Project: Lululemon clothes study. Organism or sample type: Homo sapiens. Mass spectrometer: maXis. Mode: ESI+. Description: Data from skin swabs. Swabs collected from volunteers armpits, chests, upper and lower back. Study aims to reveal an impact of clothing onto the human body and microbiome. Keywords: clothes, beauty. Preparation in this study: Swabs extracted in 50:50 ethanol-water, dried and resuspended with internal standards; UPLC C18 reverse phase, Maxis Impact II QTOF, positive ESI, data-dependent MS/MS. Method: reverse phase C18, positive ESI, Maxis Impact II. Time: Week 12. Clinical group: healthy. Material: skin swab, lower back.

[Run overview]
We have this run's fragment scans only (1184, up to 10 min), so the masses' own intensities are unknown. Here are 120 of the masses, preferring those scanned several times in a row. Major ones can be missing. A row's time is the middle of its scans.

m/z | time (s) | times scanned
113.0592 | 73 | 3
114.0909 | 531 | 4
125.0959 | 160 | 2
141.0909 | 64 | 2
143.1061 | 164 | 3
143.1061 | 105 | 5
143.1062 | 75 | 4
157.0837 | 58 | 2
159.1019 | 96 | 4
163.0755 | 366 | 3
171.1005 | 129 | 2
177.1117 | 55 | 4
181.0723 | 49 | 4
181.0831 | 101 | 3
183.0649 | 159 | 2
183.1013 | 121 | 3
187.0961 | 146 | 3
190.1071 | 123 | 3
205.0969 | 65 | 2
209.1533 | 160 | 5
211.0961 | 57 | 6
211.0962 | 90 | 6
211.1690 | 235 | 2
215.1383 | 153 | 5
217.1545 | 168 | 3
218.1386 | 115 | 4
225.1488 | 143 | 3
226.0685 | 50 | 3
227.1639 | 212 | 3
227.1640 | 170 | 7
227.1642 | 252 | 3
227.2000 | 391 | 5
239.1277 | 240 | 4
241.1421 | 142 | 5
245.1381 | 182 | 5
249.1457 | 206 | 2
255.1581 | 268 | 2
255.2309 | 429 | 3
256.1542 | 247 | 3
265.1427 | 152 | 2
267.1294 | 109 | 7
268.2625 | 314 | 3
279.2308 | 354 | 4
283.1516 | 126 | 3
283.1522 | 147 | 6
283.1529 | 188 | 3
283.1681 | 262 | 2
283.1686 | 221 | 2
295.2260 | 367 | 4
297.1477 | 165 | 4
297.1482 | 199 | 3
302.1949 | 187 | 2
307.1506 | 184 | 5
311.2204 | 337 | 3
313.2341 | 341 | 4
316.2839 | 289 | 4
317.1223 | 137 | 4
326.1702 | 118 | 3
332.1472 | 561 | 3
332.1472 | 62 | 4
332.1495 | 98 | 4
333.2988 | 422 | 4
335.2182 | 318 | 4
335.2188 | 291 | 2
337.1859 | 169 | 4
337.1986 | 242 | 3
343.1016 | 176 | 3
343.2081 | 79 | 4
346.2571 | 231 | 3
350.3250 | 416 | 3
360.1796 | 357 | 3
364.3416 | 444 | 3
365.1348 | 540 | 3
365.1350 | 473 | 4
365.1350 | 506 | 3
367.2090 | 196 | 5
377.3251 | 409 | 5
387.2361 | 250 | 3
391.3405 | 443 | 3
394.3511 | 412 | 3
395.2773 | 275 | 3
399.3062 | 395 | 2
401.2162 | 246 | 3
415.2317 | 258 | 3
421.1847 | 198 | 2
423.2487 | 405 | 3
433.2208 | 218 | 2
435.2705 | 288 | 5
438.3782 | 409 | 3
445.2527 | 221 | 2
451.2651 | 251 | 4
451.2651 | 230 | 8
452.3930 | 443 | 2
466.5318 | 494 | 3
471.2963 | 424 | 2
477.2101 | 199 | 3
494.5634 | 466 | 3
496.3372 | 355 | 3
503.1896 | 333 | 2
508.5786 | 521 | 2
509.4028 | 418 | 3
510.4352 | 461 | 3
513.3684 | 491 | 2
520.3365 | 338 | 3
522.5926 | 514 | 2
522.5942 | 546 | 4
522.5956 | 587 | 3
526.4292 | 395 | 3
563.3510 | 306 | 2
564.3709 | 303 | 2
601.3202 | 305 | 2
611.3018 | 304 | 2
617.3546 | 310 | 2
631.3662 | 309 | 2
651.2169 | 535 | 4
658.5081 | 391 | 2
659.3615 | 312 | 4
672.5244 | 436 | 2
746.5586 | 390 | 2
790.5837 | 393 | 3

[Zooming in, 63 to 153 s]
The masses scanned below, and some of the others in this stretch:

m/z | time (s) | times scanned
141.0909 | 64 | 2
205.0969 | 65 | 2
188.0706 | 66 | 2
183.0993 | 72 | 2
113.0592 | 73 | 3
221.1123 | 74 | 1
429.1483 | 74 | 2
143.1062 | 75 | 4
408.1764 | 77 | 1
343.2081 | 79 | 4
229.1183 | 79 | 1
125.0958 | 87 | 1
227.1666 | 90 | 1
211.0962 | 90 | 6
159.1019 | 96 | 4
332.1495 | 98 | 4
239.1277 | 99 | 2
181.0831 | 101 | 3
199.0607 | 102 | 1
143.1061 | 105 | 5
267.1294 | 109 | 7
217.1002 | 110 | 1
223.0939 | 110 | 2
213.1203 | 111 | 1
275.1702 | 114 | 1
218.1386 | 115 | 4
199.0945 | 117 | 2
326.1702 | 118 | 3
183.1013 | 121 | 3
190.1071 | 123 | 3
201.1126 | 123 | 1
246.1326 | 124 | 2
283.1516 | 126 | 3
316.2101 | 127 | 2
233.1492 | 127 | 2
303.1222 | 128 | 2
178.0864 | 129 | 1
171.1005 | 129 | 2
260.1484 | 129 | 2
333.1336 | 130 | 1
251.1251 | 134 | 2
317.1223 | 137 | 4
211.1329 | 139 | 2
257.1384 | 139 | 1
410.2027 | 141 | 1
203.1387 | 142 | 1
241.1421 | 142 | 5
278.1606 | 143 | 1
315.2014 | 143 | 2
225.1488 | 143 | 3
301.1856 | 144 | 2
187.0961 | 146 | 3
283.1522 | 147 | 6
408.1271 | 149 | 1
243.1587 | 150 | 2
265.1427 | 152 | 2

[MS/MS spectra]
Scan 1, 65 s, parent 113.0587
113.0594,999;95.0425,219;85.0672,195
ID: The ion is C6H9O2+. This scan alone may not settle the call.

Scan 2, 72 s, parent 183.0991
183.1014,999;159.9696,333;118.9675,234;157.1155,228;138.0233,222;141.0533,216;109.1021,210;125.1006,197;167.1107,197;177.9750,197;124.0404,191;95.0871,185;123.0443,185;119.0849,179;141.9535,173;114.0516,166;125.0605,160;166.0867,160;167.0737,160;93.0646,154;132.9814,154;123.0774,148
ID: Ion formula probably C10H15O3+. This scan alone may not settle the call. Some main peaks are unassigned, so the spectrum may be mixed.

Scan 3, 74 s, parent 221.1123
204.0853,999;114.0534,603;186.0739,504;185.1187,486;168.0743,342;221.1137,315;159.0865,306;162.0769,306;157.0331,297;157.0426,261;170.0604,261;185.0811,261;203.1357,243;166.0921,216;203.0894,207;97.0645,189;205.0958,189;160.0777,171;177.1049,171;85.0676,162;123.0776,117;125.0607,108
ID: Mass differences fit NH3 to 204.0853, H2O + NH3 to 186.0739.

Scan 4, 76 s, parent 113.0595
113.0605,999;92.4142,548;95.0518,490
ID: Ion formula probably C6H9O2+. This scan alone may not settle the call.

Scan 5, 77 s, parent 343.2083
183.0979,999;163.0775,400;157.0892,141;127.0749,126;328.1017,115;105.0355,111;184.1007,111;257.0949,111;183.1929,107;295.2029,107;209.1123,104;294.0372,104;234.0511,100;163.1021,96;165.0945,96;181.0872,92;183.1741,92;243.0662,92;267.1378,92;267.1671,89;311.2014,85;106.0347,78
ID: The ion is C16H32NaO6+. This scan alone may not settle the call. Some main peaks are unassigned, so the spectrum may be mixed.

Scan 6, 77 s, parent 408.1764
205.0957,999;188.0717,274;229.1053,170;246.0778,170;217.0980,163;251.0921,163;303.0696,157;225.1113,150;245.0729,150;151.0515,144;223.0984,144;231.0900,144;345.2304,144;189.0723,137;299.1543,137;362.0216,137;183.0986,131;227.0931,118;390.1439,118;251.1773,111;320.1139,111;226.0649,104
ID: Formula candidates: C19H26N3O7+, score 0.14. Mass differences fit C8H13NO5 to 205.0957.

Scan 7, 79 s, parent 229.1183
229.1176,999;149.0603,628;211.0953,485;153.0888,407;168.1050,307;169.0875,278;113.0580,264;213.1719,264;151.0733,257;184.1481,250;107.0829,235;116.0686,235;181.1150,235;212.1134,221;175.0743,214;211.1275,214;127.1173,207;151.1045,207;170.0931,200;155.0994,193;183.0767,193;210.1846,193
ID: Ion formula probably C10H17N2O4+. This scan alone may not settle the call.

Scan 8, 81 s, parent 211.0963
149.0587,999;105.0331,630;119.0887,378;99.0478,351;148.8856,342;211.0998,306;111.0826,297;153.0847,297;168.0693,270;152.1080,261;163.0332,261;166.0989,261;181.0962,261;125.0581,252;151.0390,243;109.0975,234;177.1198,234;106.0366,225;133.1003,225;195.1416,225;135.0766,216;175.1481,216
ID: The ion is C11H15O4+. Some main peaks are unassigned, so the spectrum may be mixed.

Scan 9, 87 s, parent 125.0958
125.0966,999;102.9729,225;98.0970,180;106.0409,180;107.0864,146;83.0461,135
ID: C8H13O+; most likely C8H12O as [M+H]+. No structure assigned.

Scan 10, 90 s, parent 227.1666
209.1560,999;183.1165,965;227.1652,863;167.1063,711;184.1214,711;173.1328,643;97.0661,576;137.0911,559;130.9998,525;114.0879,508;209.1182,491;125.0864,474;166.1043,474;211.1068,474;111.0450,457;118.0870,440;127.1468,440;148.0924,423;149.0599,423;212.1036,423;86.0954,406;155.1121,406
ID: The ion at 114.0879 would be the monomer if this is a proton-bound dimer. Mass differences fit H2O to 209.1560.

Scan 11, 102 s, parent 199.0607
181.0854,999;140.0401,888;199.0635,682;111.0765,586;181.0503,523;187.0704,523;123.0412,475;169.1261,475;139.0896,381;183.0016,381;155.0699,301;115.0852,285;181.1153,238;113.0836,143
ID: Ion formula probably C9H11O5+. This scan alone may not settle the call. Some main peaks are unassigned, so the spectrum may be mixed.

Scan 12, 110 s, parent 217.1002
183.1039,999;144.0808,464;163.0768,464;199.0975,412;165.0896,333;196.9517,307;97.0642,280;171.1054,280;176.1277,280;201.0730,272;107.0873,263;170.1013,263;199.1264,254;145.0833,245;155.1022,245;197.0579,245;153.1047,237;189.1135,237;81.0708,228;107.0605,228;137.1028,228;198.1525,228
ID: Low-mass fragments fit 107.0873 C8H11+, 81.0708 C6H9+.

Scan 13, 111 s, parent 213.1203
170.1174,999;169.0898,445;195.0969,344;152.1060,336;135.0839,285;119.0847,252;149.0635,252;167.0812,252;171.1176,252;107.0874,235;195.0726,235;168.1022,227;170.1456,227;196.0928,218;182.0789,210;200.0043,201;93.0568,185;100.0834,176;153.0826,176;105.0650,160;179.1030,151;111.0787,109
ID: Mass differences fit NH3 to 196.0928, CH5N to 182.0789.

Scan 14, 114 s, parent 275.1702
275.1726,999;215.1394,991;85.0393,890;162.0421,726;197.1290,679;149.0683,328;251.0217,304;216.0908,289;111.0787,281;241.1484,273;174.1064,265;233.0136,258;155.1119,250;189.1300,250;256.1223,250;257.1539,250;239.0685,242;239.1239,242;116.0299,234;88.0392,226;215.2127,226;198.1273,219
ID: Low-mass fragments fit 88.0392 C3H6NO2+, 85.0393 C3H5N2O+.

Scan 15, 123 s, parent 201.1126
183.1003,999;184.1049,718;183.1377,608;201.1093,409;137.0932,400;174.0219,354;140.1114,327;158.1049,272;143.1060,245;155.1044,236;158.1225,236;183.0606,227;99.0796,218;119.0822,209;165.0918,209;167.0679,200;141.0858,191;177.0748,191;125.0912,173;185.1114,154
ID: Ion formula probably C10H17O4+. This scan alone may not settle the call. Some main peaks are unassigned, so the spectrum may be mixed.

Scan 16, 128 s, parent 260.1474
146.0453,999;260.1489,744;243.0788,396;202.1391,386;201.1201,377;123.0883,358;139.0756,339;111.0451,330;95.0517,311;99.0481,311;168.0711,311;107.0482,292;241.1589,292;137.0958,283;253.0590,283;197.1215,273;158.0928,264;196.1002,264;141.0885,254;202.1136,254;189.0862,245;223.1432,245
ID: Ion formula probably C12H22NO5+. This scan alone may not settle the call.

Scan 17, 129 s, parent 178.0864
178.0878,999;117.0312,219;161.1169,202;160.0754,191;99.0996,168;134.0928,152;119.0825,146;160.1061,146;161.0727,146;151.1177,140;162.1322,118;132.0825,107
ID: Ion formula probably C10H12NO2+.

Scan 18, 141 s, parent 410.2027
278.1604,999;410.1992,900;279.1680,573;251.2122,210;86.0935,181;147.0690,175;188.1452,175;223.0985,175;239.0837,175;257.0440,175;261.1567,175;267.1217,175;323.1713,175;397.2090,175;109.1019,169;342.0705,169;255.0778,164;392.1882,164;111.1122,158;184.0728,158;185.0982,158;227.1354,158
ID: Mass differences fit C5H8O4 to 278.1604. Low-mass fragments fit 109.1019 C8H13+.

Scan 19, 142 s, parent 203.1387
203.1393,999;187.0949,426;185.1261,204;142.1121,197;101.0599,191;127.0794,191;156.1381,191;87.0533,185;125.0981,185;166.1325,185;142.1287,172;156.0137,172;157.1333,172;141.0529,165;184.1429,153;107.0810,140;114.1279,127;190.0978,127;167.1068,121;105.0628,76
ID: Mass differences fit CH2O2 to 157.1333. Low-mass fragments fit 125.0981 C8H13O+, 114.1279 C7H16N+.

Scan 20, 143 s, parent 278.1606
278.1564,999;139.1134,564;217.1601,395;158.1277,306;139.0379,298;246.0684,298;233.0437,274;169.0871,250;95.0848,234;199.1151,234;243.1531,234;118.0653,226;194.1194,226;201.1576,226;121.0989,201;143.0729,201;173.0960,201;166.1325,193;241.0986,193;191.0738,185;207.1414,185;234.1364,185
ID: Ion formula probably C12H24NO6+. This ion alone may not settle the call.

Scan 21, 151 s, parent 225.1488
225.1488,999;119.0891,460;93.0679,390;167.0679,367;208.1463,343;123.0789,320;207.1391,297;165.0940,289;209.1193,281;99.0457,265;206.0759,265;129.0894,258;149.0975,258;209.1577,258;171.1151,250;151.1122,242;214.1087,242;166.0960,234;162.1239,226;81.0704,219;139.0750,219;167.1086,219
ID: Ion formula probably C13H21O3+.

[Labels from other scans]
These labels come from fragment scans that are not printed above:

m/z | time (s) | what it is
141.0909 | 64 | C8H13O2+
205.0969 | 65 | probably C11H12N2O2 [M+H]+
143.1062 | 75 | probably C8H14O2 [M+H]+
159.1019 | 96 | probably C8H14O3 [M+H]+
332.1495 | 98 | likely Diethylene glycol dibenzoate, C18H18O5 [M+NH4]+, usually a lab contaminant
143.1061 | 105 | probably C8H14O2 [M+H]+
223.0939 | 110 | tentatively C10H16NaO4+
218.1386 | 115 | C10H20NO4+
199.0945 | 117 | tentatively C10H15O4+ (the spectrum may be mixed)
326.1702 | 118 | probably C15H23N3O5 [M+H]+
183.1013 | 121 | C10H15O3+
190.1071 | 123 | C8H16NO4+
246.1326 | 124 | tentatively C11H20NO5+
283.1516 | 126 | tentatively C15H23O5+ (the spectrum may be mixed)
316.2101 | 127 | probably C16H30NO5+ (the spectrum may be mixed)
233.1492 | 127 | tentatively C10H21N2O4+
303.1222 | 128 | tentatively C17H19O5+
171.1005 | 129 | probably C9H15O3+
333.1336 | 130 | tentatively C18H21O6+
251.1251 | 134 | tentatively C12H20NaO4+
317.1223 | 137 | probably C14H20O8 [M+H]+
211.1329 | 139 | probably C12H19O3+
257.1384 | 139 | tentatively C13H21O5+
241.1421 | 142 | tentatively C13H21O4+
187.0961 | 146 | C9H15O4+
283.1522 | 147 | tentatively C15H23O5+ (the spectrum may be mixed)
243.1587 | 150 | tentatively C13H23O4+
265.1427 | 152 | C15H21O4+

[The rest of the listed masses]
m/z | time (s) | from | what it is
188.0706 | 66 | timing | probably [M+H-NH3]+ of the molecule that gives 205.0969 (C11H12N2O2)
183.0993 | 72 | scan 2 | tentatively C10H15O3+ (the spectrum may be mixed)
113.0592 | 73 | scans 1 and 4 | probably C6H9O2+
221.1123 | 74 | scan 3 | unknown
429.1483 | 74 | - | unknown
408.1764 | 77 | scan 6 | unknown
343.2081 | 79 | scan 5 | probably C16H32NaO6+ (the spectrum may be mixed)
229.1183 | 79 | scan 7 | tentatively C10H17N2O4+
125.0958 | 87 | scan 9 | probably C8H12O [M+H]+
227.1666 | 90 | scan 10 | unknown
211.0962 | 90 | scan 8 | probably C11H15O4+ (the spectrum may be mixed)
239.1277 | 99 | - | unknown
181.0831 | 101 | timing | probably [M+Na]+ of the molecule that gives 159.1019 (C8H14O3)
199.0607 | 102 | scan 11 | tentatively C9H11O5+ (the spectrum may be mixed)
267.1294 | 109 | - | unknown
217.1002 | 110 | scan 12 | unknown
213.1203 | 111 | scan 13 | unknown
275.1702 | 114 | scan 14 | unknown
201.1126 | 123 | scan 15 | tentatively C10H17O4+ (the spectrum may be mixed)
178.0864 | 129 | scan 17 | tentatively C10H12NO2+
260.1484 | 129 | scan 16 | tentatively C12H22NO5+
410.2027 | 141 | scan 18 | unknown
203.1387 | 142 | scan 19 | unknown
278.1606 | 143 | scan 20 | tentatively C12H24NO6+
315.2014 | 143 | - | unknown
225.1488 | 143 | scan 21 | tentatively C13H21O3+
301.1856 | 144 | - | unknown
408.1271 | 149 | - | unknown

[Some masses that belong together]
- At 65 s, 2 masses probably come from one molecule, C11H12N2O2: 205.0969 [M+H]+ and 188.0706 [M+H-NH3]+.
- At 96 s, 2 masses probably come from one molecule, C8H14O3: 159.1019 [M+H]+ and 181.0831 [M+Na]+.